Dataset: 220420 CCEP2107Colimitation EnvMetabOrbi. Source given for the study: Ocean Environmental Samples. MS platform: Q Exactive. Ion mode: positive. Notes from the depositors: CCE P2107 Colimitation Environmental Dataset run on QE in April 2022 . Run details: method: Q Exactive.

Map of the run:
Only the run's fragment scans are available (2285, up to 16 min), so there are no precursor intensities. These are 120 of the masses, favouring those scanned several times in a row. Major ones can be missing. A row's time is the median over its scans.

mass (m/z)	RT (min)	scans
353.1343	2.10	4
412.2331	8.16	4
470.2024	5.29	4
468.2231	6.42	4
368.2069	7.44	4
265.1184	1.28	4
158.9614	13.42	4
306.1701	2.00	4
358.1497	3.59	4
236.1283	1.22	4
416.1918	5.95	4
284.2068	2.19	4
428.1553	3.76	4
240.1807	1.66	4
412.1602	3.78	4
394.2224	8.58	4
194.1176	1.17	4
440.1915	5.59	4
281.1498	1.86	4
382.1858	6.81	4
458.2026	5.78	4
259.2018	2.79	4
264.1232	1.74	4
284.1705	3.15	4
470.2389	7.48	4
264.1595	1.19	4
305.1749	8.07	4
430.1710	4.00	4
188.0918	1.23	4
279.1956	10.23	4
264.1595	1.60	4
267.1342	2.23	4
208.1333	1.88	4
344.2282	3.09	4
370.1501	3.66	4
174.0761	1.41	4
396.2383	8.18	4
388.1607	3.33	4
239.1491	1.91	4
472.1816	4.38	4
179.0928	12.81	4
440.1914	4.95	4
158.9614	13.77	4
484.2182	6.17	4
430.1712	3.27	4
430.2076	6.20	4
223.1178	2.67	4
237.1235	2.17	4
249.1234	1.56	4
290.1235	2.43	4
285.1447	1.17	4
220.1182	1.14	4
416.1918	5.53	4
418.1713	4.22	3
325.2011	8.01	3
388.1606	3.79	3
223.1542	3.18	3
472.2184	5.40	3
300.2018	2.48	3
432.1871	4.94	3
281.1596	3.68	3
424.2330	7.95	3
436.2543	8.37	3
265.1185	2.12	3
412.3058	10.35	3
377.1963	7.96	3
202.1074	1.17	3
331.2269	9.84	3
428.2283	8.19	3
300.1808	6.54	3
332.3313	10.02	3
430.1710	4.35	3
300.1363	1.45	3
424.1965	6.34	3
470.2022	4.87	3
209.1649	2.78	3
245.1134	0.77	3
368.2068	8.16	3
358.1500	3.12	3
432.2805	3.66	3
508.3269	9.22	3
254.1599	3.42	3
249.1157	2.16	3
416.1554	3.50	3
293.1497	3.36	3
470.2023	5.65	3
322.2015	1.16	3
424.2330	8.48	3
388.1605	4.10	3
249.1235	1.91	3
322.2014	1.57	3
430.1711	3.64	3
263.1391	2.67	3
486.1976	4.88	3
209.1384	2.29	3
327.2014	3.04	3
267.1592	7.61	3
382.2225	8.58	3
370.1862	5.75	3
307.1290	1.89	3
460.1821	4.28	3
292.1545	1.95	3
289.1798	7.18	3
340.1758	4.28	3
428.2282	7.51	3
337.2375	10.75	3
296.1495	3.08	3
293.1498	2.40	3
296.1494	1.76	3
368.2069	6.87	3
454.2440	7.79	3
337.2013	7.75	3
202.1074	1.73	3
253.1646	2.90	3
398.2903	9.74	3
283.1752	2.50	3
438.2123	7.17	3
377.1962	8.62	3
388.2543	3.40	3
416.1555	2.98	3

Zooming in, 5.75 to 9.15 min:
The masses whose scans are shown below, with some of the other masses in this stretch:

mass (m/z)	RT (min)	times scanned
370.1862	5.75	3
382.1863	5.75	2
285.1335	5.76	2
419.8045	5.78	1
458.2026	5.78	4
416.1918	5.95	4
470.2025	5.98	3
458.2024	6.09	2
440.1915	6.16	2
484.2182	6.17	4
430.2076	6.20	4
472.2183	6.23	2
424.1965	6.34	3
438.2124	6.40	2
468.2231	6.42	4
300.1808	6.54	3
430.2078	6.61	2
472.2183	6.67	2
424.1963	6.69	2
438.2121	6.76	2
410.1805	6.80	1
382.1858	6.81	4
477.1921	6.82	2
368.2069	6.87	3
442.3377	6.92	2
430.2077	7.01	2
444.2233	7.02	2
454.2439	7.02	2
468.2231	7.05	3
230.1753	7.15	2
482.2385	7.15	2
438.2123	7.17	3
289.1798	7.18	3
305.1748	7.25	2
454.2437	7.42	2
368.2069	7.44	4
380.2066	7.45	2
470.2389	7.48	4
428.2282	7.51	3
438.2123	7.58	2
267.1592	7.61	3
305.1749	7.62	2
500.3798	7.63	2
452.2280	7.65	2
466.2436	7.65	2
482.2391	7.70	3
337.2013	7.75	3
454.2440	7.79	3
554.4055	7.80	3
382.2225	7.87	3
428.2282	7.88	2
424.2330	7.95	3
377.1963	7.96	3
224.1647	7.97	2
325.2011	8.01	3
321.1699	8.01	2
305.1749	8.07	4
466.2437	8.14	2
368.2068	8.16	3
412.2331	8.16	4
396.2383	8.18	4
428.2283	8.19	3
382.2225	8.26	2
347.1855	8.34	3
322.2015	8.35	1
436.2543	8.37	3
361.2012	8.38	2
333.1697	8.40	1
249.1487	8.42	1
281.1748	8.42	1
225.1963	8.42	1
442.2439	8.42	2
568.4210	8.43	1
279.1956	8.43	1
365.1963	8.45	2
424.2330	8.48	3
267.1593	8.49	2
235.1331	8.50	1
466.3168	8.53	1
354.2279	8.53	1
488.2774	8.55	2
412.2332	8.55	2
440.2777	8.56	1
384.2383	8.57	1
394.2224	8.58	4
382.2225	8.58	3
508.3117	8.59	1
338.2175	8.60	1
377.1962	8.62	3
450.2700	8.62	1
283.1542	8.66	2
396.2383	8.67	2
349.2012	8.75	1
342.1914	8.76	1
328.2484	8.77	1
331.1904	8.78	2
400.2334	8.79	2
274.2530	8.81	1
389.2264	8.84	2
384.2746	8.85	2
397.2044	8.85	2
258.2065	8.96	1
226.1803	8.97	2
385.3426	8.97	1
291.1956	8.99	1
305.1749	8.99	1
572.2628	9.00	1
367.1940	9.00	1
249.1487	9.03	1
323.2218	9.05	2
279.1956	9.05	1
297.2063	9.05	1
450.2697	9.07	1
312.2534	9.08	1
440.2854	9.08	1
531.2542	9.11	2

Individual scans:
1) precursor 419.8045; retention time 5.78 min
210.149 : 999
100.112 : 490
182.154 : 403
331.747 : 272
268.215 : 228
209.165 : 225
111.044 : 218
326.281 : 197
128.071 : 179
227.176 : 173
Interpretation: Fragments with one fitting formula: 128.071 C6H10NO2+, 111.044 C6H7O2+, 100.112 C6H14N+.

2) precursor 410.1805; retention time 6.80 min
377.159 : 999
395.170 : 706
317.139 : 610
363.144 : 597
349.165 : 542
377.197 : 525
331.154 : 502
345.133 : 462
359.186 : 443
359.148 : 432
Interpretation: Likely calcium adduct ion: CaC15H31N4O5Na+. Estimated probability 0.66.

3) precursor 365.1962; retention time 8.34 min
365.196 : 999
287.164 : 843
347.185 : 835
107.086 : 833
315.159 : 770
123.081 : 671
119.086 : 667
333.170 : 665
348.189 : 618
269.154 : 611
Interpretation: Composition C20H29O6+; not identified further. Estimated probability 1.00.
Peak formulas, by exact mass: 365.196 precursor; 347.185 C20H27O5+ loss of H2O; 333.170 C19H25O5+ loss of CH4O; 315.159 C19H23O4+; 287.164 C18H23O3+ loss of C2H6O3; 269.154 C18H21O2+; 123.081 C8H11O+; 119.086 C9H11+; 107.086 C8H11+

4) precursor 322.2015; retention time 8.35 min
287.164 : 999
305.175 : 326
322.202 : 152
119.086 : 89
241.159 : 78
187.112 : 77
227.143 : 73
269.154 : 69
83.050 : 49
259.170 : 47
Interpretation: Ion C18H28NO4+, likely [M+NH4]+ of C18H24O4; structure open. Estimated probability 0.98.
Peak formulas, by exact mass: 322.202 precursor; 305.175 C18H25O4+ loss of NH3; 287.164 C18H23O3+ loss of H2O + NH3; 269.154 C18H21O2+ loss of 2 H2O + NH3; 259.170 C17H23O2+ loss of CH5NO2; 241.159 C17H21O+; 227.143 C16H19O+; 187.112 C13H15O+ loss of C5H13NO3; 119.086 C9H11+
Ranked candidates for C18H24O4 [M+NH4]+: CC1=CC(=O)C(C)(CCC(=O)O)C2C3CC4CC12CC4(C)O3 (0.14); CC(C=CC1(O)C(C)=C(C2CC2)C(=O)CC1(C)C)=CC(=O)O (0.13); C=CCC1=C(C)C(O)(C=CC(C)=CC(=O)O)C(C)(C)CC1=O (0.06); CC12CCC34CC3(CC(=O)O)C(=O)CCC4C1(C)CCC2=O (0.06); something else (0.61)

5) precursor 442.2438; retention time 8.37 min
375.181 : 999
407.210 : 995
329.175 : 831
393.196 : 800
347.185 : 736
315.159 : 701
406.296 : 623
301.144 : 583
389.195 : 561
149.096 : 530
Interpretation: Ion C22H36NO8+, likely [M+NH4]+ of C22H32O8; structure open. Estimated probability 0.97.
Peak formulas, by exact mass: 389.195 C22H29O6+ loss of 2 H2O + NH3; 375.181 C21H27O6+; 347.185 C20H27O5+; 329.175 C20H25O4+; 315.159 C19H23O4+; 149.096 C10H13O+

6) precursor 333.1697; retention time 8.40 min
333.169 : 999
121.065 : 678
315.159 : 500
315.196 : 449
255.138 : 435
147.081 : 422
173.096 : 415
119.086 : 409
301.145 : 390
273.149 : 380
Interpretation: Composition C19H25O5+; not identified further. Estimated probability 1.00.
Peak formulas, by exact mass: 333.169 precursor; 315.159 C19H23O4+ loss of H2O; 301.145 C18H21O4+ loss of CH4O; 273.149 C17H21O3+ loss of C2H4O2; 255.138 C17H19O2+ loss of C2H6O3; 173.096 C12H13O+ loss of C7H12O4; 147.081 C10H11O+ loss of C9H14O4; 121.065 C8H9O+; 119.086 C9H11+

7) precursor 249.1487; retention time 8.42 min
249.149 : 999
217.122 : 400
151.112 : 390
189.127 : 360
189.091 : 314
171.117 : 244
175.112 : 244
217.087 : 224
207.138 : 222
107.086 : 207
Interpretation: Composition C15H21O3+; not identified further. Estimated probability 1.00.
Peak formulas, by exact mass: 249.149 precursor; 217.122 C14H17O2+ loss of CH4O; 207.138 C13H19O2+ loss of C2H2O; 189.127 C13H17O+ loss of C2H4O2; 189.091 C12H13O2+ loss of C3H8O; 175.112 C12H15O+ loss of C3H6O2; 171.117 C13H15+ loss of C2H6O3; 151.112 C10H15O+ loss of C5H6O2; 107.086 C8H11+ loss of C7H10O3

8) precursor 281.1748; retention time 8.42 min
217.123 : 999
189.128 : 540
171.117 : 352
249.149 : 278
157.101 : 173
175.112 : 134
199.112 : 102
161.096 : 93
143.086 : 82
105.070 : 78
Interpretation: Ion C16H25O4+, likely [M+H]+ of C16H24O4; structure open. Estimated probability 0.97.
Peak formulas, by exact mass: 249.149 C15H21O3+ loss of CH4O; 217.123 C14H17O2+; 199.112 C14H15O+; 189.128 C13H17O+ loss of C3H8O3; 175.112 C12H15O+ loss of C4H10O3; 171.117 C13H15+; 161.096 C11H13O+ loss of C5H12O3; 143.086 C11H11+; 105.070 C8H9+ loss of C8H16O4

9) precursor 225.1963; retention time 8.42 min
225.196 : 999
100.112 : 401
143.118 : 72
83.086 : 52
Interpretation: Dicyclohexylurea, O=C(NC1CCCCC1)NC1CCCCC1; C13H24N2O, [M+H]+. No standard was run. Estimated probability 0.98. Likely class: Organic carbonic acids and derivatives.
Peak formulas, by exact mass: 225.196 precursor; 143.118 C7H15N2O+ (piece *NC(=O)NC1CCCCC1); 100.112 C6H14N+ (piece *NC1CCCCC1); 83.086 C6H11+ (piece *C1CCCCC1)
Ranked candidates for C13H24N2O [M+H]+: Dicyclohexylurea, O=C(NC1CCCCC1)NC1CCCCC1 (0.98); something else (0.02)

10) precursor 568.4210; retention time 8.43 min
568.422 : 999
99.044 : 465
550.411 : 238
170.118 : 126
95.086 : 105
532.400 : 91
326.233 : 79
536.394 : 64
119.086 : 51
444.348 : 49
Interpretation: Composition C32H58NO7+; not identified further. Estimated probability 0.99.
Peak formulas, by exact mass: 568.422 precursor; 550.411 C32H56NO6+ loss of H2O; 536.394 C31H54NO6+ loss of CH4O; 532.400 C32H54NO5+ loss of 2 H2O; 326.233 C18H32NO4+; 170.118 C9H16NO2+; 119.086 C9H11+; 99.044 C5H7O2+; 95.086 C7H11+

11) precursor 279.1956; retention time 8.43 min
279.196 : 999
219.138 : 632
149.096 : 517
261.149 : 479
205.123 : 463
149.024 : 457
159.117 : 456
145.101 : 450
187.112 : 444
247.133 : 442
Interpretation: Composition C17H27O3+; not identified further. Estimated probability 0.99.
Peak formulas, by exact mass: 279.196 precursor; 219.138 C14H19O2+ loss of C3H8O; 205.123 C13H17O2+ loss of C4H10O; 159.117 C12H15+ loss of C5H12O3; 149.096 C10H13O+ loss of C7H14O2; 145.101 C11H13+ loss of C6H14O3

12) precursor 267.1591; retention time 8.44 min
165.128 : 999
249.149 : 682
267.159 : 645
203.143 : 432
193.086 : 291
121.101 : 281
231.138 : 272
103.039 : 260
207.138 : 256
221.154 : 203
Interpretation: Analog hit: parthenolide | C=C1C(=O)OC2C1CCC(C)=CCCC1(C)OC21 | [M+H]+ | delta +18.0106 | +H2O. That gives C15H23O4+. The scaffold is a hypothesis.
Peak formulas, by exact mass: 267.159 precursor; 249.149 C15H21O3+ loss of H2O; 231.138 C15H19O2+ loss of 2 H2O; 221.154 C14H21O2+ loss of CH2O2; 207.138 C13H19O2+ loss of C2H4O2; 203.143 C14H19O+ loss of CH2O2 + H2O; 193.086 C11H13O3+ loss of C4H10O; 165.128 C11H17O+ loss of C4H6O3; 121.101 C9H13+ loss of C6H10O4

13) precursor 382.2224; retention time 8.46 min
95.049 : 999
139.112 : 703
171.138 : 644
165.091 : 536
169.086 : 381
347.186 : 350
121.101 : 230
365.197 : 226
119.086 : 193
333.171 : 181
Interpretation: Ion C20H32NO6+, likely [M+NH4]+ of C20H28O6; structure open. Estimated probability 0.96.
Peak formulas, by exact mass: 365.197 C20H29O6+ loss of NH3; 347.186 C20H27O5+ loss of H2O + NH3; 333.171 C19H25O5+; 171.138 C10H19O2+; 169.086 C9H13O3+; 165.091 C10H13O2+; 139.112 C9H15O+; 121.101 C9H13+; 119.086 C9H11+; 95.049 C6H7O+

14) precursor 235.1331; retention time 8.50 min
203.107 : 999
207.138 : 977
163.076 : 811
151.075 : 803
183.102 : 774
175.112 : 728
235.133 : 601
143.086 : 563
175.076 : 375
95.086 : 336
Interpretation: Composition C14H19O3+; not identified further. Estimated probability 1.00.
Peak formulas, by exact mass: 235.133 precursor; 207.138 C13H19O2+ loss of CO; 203.107 C13H15O2+ loss of CH4O; 183.102 C10H15O3+ loss of C4H4; 175.112 C12H15O+ loss of C2H4O2; 175.076 C11H11O2+ loss of C3H8O; 163.076 C10H11O2+ loss of C4H8O; 151.075 C9H11O2+ loss of C5H8O; 143.086 C11H11+ loss of C3H8O3; 95.086 C7H11+ loss of C7H8O3

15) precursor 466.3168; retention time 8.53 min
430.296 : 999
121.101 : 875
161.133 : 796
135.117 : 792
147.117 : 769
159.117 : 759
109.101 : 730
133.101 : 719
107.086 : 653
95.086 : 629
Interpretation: Composition C26H44NO6+; not identified further. Estimated probability 1.00.
Peak formulas, by exact mass: 430.296 C26H40NO4+ loss of 2 H2O; 161.133 C12H17+; 159.117 C12H15+; 147.117 C11H15+; 135.117 C10H15+; 133.101 C10H13+; 121.101 C9H13+; 109.101 C8H13+; 107.086 C8H11+; 95.086 C7H11+

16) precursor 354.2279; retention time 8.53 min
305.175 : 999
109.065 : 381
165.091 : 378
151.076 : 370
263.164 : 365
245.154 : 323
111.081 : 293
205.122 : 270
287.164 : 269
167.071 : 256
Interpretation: Ion C19H32NO5+, likely [M+NH4]+ of C19H28O5; structure open. Estimated probability 0.99.
Peak formulas, by exact mass: 305.175 C18H25O4+; 287.164 C18H23O3+; 263.164 C16H23O3+ loss of C3H9NO2; 245.154 C16H21O2+; 205.122 C13H17O2+ loss of C6H15NO3; 167.071 C9H11O3+ loss of C10H21NO2; 165.091 C10H13O2+ loss of C9H19NO3; 151.076 C9H11O2+; 111.081 C7H11O+; 109.065 C7H9O+

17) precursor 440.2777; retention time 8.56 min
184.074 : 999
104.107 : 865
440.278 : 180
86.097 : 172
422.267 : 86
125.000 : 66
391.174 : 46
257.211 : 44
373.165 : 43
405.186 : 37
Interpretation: Lipid: LPC 12:0 (C20H42NO7P, [M+H]+).
Peak formulas, by exact mass: 440.278 precursor; 422.267 C20H41NO6P+ loss of H2O; 257.211 C15H29O3+ loss of C5H14NO4P; 184.074 C5H15NO4P+; 125.000 C2H6O4P+; 104.107 C5H14NO+; 86.097 C5H12N+

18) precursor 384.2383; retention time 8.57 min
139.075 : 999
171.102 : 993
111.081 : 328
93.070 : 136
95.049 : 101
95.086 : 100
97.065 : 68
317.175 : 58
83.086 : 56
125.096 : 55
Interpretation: Ion C20H34NO6+, likely [M+NH4]+ of C20H30O6; structure open. Estimated probability 0.95.
Peak formulas, by exact mass: 317.175 C19H25O4+; 171.102 C9H15O3+; 139.075 C8H11O2+; 125.096 C8H13O+; 111.081 C7H11O+; 97.065 C6H9O+; 95.086 C7H11+; 95.049 C6H7O+; 93.070 C7H9+; 83.086 C6H11+

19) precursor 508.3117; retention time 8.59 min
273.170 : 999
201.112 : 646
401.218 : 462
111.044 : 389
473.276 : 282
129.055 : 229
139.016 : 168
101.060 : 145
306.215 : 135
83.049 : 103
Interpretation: Ion C24H46NO10+, likely [M+NH4]+ of C24H42O10; structure open. Estimated probability 0.95.
Peak formulas, by exact mass: 273.170 C14H25O5+; 201.112 C10H17O4+; 129.055 C6H9O3+; 111.044 C6H7O2+; 101.060 C5H9O2+; 83.049 C5H7O+
Ranked candidates for C24H42O10 [M+NH4]+: O=C(CCCCC(=O)OCCCCOC(=O)CCCCC(=O)OCCCCO)OCCCCO (0.40); something else (0.60)

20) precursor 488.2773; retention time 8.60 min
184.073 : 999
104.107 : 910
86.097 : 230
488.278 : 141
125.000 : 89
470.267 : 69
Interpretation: Level 3: LPC 16:4 | C24H42NO7P | [M+H]+. Double-bond position and branching are not determined.
Peak formulas, by exact mass: 488.278 precursor; 470.267 C24H41NO6P+ loss of H2O; 184.073 C5H15NO4P+; 125.000 C2H6O4P+; 104.107 C5H14NO+; 86.097 C5H12N+

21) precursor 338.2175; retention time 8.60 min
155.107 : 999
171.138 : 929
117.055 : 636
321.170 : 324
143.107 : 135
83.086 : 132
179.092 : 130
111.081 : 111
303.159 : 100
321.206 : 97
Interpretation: Ion C15H32NO7+, likely [M+NH4]+ of C15H28O7; structure open. Estimated probability 0.96.
Peak formulas, by exact mass: 179.092 C7H15O5+ loss of C8H17NO2; 171.138 C10H19O2+ loss of C5H13NO5; 155.107 C9H15O2+; 143.107 C8H15O2+ loss of C7H17NO5; 117.055 C5H9O3+; 111.081 C7H11O+; 83.086 C6H11+

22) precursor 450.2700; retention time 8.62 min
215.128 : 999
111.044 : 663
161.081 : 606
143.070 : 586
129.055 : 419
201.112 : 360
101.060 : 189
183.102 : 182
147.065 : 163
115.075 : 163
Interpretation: Ion C21H40NO9+, likely [M+NH4]+ of C21H36O9; structure open. Estimated probability 0.97.
Peak formulas, by exact mass: 215.128 C11H19O4+; 201.112 C10H17O4+; 183.102 C10H15O3+; 161.081 C7H13O4+; 147.065 C6H11O4+; 143.070 C7H11O3+; 129.055 C6H9O3+; 115.075 C6H11O2+; 111.044 C6H7O2+; 101.060 C5H9O2+

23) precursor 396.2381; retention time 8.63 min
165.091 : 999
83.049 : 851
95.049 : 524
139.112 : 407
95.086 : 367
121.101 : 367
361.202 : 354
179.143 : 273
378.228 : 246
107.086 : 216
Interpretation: Composition C21H34NO6+; not identified further. Estimated probability 1.00.
Peak formulas, by exact mass: 378.228 C21H32NO5+ loss of H2O; 361.202 C21H29O5+ loss of H2O + NH3; 179.143 C12H19O+; 165.091 C10H13O2+; 139.112 C9H15O+; 121.101 C9H13+; 107.086 C8H11+; 95.086 C7H11+; 95.049 C6H7O+; 83.049 C5H7O+

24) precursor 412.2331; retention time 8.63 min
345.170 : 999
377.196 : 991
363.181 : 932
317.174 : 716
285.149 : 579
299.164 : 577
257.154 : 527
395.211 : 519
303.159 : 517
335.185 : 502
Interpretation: Ion C21H34NO7+, likely [M+NH4]+ of C21H30O7; structure open. Estimated probability 0.98.
Peak formulas, by exact mass: 377.196 C21H29O6+ loss of H2O + NH3; 363.181 C20H27O6+; 345.170 C20H25O5+; 335.185 C19H27O5+ loss of C2H7NO2; 317.174 C19H25O4+; 303.159 C18H23O4+; 299.164 C19H23O3+; 285.149 C18H21O3+

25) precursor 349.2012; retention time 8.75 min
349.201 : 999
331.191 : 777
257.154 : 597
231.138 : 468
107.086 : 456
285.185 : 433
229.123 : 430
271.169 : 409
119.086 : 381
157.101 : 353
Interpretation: Ion C20H29O5+, likely [M+H]+ of C20H28O5; structure open. Estimated probability 0.83.
Peak formulas, by exact mass: 349.201 precursor; 331.191 C20H27O4+ loss of H2O; 285.185 C19H25O2+ loss of CH2O2 + H2O; 271.169 C18H23O2+ loss of C2H6O3; 257.154 C17H21O2+ loss of C3H8O3; 231.138 C15H19O2+ loss of C5H10O3; 229.123 C15H17O2+ loss of C5H12O3; 157.101 C12H13+ loss of C8H16O5; 119.086 C9H11+; 107.086 C8H11+

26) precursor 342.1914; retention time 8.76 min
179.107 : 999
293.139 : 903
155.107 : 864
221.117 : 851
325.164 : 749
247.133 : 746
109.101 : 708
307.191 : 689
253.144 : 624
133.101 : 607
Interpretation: Composition C17H28NO6+; not identified further. Estimated probability 0.99.
Peak formulas, by exact mass: 325.164 C17H25O6+ loss of NH3; 293.139 C16H21O5+; 253.144 C14H21O4+ loss of C3H7NO2; 247.133 C15H19O3+; 221.117 C13H17O3+ loss of C4H11NO3; 179.107 C11H15O2+ loss of C6H13NO4; 155.107 C9H15O2+ loss of C8H13NO4; 133.101 C10H13+; 109.101 C8H13+

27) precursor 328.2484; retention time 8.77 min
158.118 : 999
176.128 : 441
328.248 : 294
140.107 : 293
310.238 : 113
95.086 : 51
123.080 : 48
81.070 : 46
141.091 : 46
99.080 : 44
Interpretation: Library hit: CC(C)CC1NC(=O)CCCCCCCC(C)OC(=O)CC1O; C18H33NO4; [M+H]+.
Peak formulas, by exact mass: 328.248 precursor; 310.238 C18H32NO3+ loss of H2O; 176.128 C8H18NO3+ loss of C10H16O; 158.118 C8H16NO2+ loss of C10H18O2; 140.107 C8H14NO+ loss of C10H20O3; 123.080 C8H11O+

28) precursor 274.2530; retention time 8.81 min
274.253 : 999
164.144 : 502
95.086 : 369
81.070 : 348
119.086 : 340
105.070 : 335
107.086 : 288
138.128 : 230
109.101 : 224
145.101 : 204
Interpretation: Ion C19H32N+, likely [M+H]+ of C19H31N; structure open. Estimated probability 0.74.
Peak formulas, by exact mass: 274.253 precursor; 164.144 C11H18N+ loss of C8H14; 145.101 C11H13+ loss of C8H19N; 138.128 C9H16N+ loss of C10H16; 119.086 C9H11+ loss of C10H21N; 109.101 C8H13+ loss of C11H19N; 107.086 C8H11+ loss of C11H21N; 105.070 C8H9+ loss of C11H23N; 95.086 C7H11+ loss of C12H21N; 81.070 C6H9+ loss of C13H23N

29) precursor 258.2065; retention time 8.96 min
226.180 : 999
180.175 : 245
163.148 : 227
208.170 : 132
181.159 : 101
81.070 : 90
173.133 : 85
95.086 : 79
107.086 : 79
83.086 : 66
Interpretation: Composition C14H28NO3+; not identified further. Estimated probability 1.00.
Peak formulas, by exact mass: 226.180 C13H24NO2+ loss of CH4O; 208.170 C13H22NO+; 181.159 C12H21O+ loss of C2H7NO2; 180.175 C12H22N+ loss of C2H6O3; 173.133 C13H17+; 163.148 C12H19+; 107.086 C8H11+; 95.086 C7H11+ loss of C7H17NO3; 83.086 C6H11+ loss of C8H17NO3; 81.070 C6H9+ loss of C8H19NO3

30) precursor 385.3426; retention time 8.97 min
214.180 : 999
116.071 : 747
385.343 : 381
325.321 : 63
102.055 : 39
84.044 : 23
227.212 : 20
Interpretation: Ion C22H45N2O3+, likely [M+H]+ of C22H44N2O3; structure open. Estimated probability 0.99.
Peak formulas, by exact mass: 385.343 precursor; 325.321 C20H41N2O+ loss of C2H4O2; 214.180 C12H24NO2+ loss of C10H21NO; 116.071 C5H10NO2+

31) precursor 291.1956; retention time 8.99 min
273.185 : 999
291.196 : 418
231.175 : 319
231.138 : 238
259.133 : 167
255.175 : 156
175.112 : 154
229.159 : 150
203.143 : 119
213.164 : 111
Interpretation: Ion C18H27O3+, likely [M+H]+ of C18H26O3; structure open. Estimated probability 0.96.
Peak formulas, by exact mass: 291.196 precursor; 273.185 C18H25O2+ loss of H2O; 255.175 C18H23O+ loss of 2 H2O; 231.175 C16H23O+ loss of C2H4O2; 231.138 C15H19O2+ loss of C3H8O; 229.159 C16H21O+ loss of C2H6O2; 213.164 C16H21+ loss of C2H6O3; 203.143 C14H19O+ loss of C4H8O2; 175.112 C12H15O+ loss of C6H12O2

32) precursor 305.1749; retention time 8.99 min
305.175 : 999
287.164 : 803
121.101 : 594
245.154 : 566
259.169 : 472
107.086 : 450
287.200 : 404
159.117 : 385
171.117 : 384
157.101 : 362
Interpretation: Composition C18H25O4+; not identified further. Estimated probability 1.00.
Peak formulas, by exact mass: 305.175 precursor; 287.164 C18H23O3+ loss of H2O; 259.169 C17H23O2+ loss of CH2O2; 245.154 C16H21O2+ loss of C2H4O2; 171.117 C13H15+ loss of C5H10O4; 159.117 C12H15+ loss of C6H10O4; 157.101 C12H13+ loss of C6H12O4; 121.101 C9H13+ loss of C9H12O4; 107.086 C8H11+ loss of C10H14O4

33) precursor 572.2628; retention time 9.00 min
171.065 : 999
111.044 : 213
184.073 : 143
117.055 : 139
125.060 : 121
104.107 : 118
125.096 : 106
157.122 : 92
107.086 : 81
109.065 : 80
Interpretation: Ranked ion formulas (unconfirmed): C27H43NO10P+, score 0.62. Under C27H43NO10P+: assigned product ions: 184.073 C5H15NO4P+, 171.065 C8H11O4+, 157.122 C9H17O2+, 125.096 C8H13O+, 125.060 C7H9O2+, 117.055 C5H9O3+, 111.044 C6H7O2+, 109.065 C7H9O+, 107.086 C8H11+, 104.107 C5H14NO+.

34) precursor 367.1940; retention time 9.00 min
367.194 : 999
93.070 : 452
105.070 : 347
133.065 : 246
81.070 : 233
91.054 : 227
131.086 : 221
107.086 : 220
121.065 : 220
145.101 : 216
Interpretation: Ranked ion formulas (unconfirmed): C20H31O4S+, score 0.88. If right, neutral C20H30O4S, [M+H]+. Under C20H31O4S+: fragment formulas: 145.101 C11H13+, 133.065 C9H9O+, 131.086 C10H11+, 121.065 C8H9O+, 107.086 C8H11+, 105.070 C8H9+, 93.070 C7H9+, 91.054 C7H7+, 81.070 C6H9+.

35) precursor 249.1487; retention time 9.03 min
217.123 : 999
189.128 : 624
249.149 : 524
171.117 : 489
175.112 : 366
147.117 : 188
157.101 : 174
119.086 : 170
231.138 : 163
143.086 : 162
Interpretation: Level 3: related to the [M+H]+ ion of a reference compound, CC1C(=O)OC2C1CCC1(C)C(=O)C(=O)C(O)C(C)C21, with -O2 (-31.9898 Da). Ion C15H21O3+, neutral C15H20O3. Reads as two oxygens fewer. Treat the relationship as a lead only.
Peak formulas, by exact mass: 249.149 precursor; 231.138 C15H19O2+ loss of H2O; 217.123 C14H17O2+ loss of CH4O; 189.128 C13H17O+ loss of C2H4O2; 175.112 C12H15O+ loss of C3H6O2; 171.117 C13H15+ loss of C2H6O3; 157.101 C12H13+ loss of C3H8O3; 147.117 C11H15+ loss of C4H6O3; 143.086 C11H11+ loss of C4H10O3; 119.086 C9H11+ loss of C6H10O3

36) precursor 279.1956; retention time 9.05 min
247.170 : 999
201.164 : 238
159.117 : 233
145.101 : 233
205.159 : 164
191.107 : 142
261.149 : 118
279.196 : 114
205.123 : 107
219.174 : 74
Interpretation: Composition C17H27O3+; not identified further. Estimated probability 1.00.
Peak formulas, by exact mass: 279.196 precursor; 247.170 C16H23O2+ loss of CH4O; 219.174 C15H23O+ loss of C2H4O2; 205.159 C14H21O+ loss of C3H6O2; 205.123 C13H17O2+ loss of C4H10O; 201.164 C15H21+ loss of C2H6O3; 191.107 C12H15O2+ loss of C5H12O; 159.117 C12H15+ loss of C5H12O3; 145.101 C11H13+ loss of C6H14O3

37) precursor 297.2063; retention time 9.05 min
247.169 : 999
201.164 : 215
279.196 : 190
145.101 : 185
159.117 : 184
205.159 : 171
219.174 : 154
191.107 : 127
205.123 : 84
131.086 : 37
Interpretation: Composition C17H29O4+; not identified further. Estimated probability 1.00.
Peak formulas, by exact mass: 279.196 C17H27O3+ loss of H2O; 247.169 C16H23O2+; 219.174 C15H23O+ loss of C2H6O3; 205.159 C14H21O+ loss of C3H8O3; 201.164 C15H21+; 159.117 C12H15+; 145.101 C11H13+

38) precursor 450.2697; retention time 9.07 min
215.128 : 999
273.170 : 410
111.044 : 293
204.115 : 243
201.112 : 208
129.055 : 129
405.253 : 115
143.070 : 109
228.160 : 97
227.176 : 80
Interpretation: Ion C21H40NO9+, likely [M+NH4]+ of C21H36O9; structure open. Estimated probability 0.91.
Peak formulas, by exact mass: 273.170 C14H25O5+ loss of C7H15NO4; 228.160 C12H22NO3+; 215.128 C11H19O4+; 204.115 C13H16O2+•; 201.112 C10H17O4+; 143.070 C7H11O3+; 129.055 C6H9O3+; 111.044 C6H7O2+

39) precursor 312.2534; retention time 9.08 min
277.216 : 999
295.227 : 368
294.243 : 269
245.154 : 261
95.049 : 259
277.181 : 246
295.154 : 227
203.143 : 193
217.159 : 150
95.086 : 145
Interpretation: Composition C18H34NO3+; not identified further. Estimated probability 1.00.
Peak formulas, by exact mass: 295.227 C18H31O3+ loss of NH3; 294.243 C18H32NO2+ loss of H2O; 277.216 C18H29O2+ loss of H2O + NH3; 217.159 C15H21O+; 95.086 C7H11+; 95.049 C6H7O+

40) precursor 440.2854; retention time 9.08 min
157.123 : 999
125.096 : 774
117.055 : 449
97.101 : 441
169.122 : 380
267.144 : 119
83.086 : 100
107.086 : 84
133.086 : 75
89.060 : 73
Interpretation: Ion C20H42NO9+, likely [M+NH4]+ of C20H38O9; structure open. Estimated probability 0.99.
Peak formulas, by exact mass: 267.144 C11H23O7+ loss of C9H19NO2; 169.122 C10H17O2+; 157.123 C9H17O2+; 133.086 C6H13O3+; 125.096 C8H13O+; 117.055 C5H9O3+; 107.086 C8H11+; 97.101 C7H13+; 89.060 C4H9O2+; 83.086 C6H11+

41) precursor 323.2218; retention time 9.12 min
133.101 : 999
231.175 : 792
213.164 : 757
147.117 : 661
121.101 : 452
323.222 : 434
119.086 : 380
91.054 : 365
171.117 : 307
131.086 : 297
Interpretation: Composition C19H31O4+; not identified further. Estimated probability 1.00.
Peak formulas, by exact mass: 323.222 precursor; 231.175 C16H23O+ loss of C3H8O3; 213.164 C16H21+; 171.117 C13H15+; 147.117 C11H15+ loss of C8H16O4; 133.101 C10H13+ loss of C9H18O4; 131.086 C10H11+ loss of C9H20O4; 121.101 C9H13+; 119.086 C9H11+; 91.054 C7H7+

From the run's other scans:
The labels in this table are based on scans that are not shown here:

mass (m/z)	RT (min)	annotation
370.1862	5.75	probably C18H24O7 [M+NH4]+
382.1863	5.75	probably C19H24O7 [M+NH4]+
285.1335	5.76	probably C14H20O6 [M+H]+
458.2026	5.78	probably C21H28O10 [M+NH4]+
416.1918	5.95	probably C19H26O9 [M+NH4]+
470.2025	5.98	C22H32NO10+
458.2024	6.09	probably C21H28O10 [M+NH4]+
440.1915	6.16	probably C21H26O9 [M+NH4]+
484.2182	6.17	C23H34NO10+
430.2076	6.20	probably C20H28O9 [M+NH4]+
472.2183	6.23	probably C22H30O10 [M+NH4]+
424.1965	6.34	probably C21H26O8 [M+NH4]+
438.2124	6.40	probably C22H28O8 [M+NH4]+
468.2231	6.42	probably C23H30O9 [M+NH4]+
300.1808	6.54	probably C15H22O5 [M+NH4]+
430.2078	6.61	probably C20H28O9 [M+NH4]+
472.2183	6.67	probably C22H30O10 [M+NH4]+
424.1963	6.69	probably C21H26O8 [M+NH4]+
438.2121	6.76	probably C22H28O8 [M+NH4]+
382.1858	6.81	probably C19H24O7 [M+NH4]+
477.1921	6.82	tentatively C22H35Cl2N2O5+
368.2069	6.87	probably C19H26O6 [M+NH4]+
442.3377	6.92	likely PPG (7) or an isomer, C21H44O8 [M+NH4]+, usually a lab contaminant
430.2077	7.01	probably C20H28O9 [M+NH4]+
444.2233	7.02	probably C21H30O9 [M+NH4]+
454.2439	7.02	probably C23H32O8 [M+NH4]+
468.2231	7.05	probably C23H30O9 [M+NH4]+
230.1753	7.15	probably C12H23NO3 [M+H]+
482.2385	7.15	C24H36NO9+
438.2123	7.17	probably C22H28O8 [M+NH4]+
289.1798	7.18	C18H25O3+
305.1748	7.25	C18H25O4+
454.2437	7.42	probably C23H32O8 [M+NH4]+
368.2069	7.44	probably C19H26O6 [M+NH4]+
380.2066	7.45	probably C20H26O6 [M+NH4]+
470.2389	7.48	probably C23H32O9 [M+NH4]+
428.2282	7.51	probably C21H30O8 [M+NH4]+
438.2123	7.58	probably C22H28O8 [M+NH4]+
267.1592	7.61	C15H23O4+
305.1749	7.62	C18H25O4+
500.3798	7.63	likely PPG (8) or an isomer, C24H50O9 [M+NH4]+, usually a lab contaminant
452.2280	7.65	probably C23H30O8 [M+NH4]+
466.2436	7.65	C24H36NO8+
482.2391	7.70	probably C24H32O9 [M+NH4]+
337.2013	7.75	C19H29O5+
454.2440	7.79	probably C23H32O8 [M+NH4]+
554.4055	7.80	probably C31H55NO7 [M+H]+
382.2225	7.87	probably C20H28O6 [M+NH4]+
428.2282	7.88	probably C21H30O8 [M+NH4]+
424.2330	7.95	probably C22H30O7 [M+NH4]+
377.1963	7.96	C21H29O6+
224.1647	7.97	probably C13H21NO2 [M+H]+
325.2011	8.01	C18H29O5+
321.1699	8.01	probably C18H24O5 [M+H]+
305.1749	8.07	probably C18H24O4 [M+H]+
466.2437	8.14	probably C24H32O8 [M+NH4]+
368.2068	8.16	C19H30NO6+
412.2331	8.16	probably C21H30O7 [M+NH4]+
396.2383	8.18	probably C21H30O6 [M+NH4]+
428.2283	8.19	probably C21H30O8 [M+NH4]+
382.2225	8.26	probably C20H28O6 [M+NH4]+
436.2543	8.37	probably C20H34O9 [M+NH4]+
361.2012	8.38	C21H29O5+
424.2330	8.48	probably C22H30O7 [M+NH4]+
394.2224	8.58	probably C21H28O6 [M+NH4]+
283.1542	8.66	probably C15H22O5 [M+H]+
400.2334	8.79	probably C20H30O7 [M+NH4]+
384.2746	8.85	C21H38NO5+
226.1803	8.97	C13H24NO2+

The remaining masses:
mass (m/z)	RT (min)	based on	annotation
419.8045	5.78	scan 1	no label
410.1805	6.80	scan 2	probably a calcium adduct ion
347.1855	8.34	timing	probably [M+H-H2O]+ of the molecule that gives 382.2225 (C20H28O6)
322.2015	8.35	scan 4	probably C18H24O4 [M+NH4]+
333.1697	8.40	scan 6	C19H25O5+
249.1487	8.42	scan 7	C15H21O3+
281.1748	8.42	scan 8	probably C16H24O4 [M+H]+
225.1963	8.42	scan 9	Dicyclohexylurea, C13H24N2O [M+H]+, usually a lab contaminant
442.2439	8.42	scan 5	probably C22H32O8 [M+NH4]+
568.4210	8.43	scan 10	C32H58NO7+
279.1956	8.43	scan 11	C17H27O3+
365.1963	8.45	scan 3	C20H29O6+
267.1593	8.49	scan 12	C15H23O4+
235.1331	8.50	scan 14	C14H19O3+
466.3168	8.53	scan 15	C26H44NO6+
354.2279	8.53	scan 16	probably C19H28O5 [M+NH4]+
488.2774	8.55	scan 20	LPC 16:4, C24H42NO7P [M+H]+
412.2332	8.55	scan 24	probably C21H30O7 [M+NH4]+
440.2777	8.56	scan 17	LPC 12:0, C20H42NO7P [M+H]+
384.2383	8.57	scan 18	probably C20H30O6 [M+NH4]+
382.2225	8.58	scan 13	probably C20H28O6 [M+NH4]+
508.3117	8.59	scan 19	probably C24H42O10 [M+NH4]+
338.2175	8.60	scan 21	probably C15H28O7 [M+NH4]+
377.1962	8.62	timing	probably [M+H-H2O]+ of the molecule that gives 412.2332 (C21H30O7)
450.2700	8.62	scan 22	probably C21H36O9 [M+NH4]+
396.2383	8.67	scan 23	C21H34NO6+
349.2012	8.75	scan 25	probably C20H28O5 [M+H]+
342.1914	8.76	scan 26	C17H28NO6+
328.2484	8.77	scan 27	putatively CC(C)CC1NC(=O)CCCCCCCC(C)OC(=O)CC1O, C18H33NO4 [M+H]+
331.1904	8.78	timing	probably [M+H-H2O]+ of the molecule that gives 349.2012 (C20H28O5)
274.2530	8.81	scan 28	probably C19H31N [M+H]+
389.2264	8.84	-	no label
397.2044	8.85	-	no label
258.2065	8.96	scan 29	C14H28NO3+
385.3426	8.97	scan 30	probably C22H44N2O3 [M+H]+
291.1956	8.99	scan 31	probably C18H26O3 [M+H]+
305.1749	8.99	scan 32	C18H25O4+
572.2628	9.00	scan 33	no label
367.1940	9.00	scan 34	no label
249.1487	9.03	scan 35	probably C15H20O3 [M+H]+
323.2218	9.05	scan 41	C19H31O4+
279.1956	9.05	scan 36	C17H27O3+
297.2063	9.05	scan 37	C17H29O4+
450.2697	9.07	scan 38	probably C21H36O9 [M+NH4]+
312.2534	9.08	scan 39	C18H34NO3+
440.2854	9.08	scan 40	probably C20H38O9 [M+NH4]+
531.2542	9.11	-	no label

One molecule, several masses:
- At 8.26 min, 2 masses probably come from one molecule, C20H28O6: 382.2225 [M+NH4]+ and 347.1855 [M+H-H2O]+.
- At 8.55 min, 2 masses probably come from one molecule, C21H30O7: 412.2332 [M+NH4]+ and 377.1962 [M+H-H2O]+.
- At 8.75 min, 2 masses probably come from one molecule, C20H28O5: 349.2012 [M+H]+ and 331.1904 [M+H-H2O]+.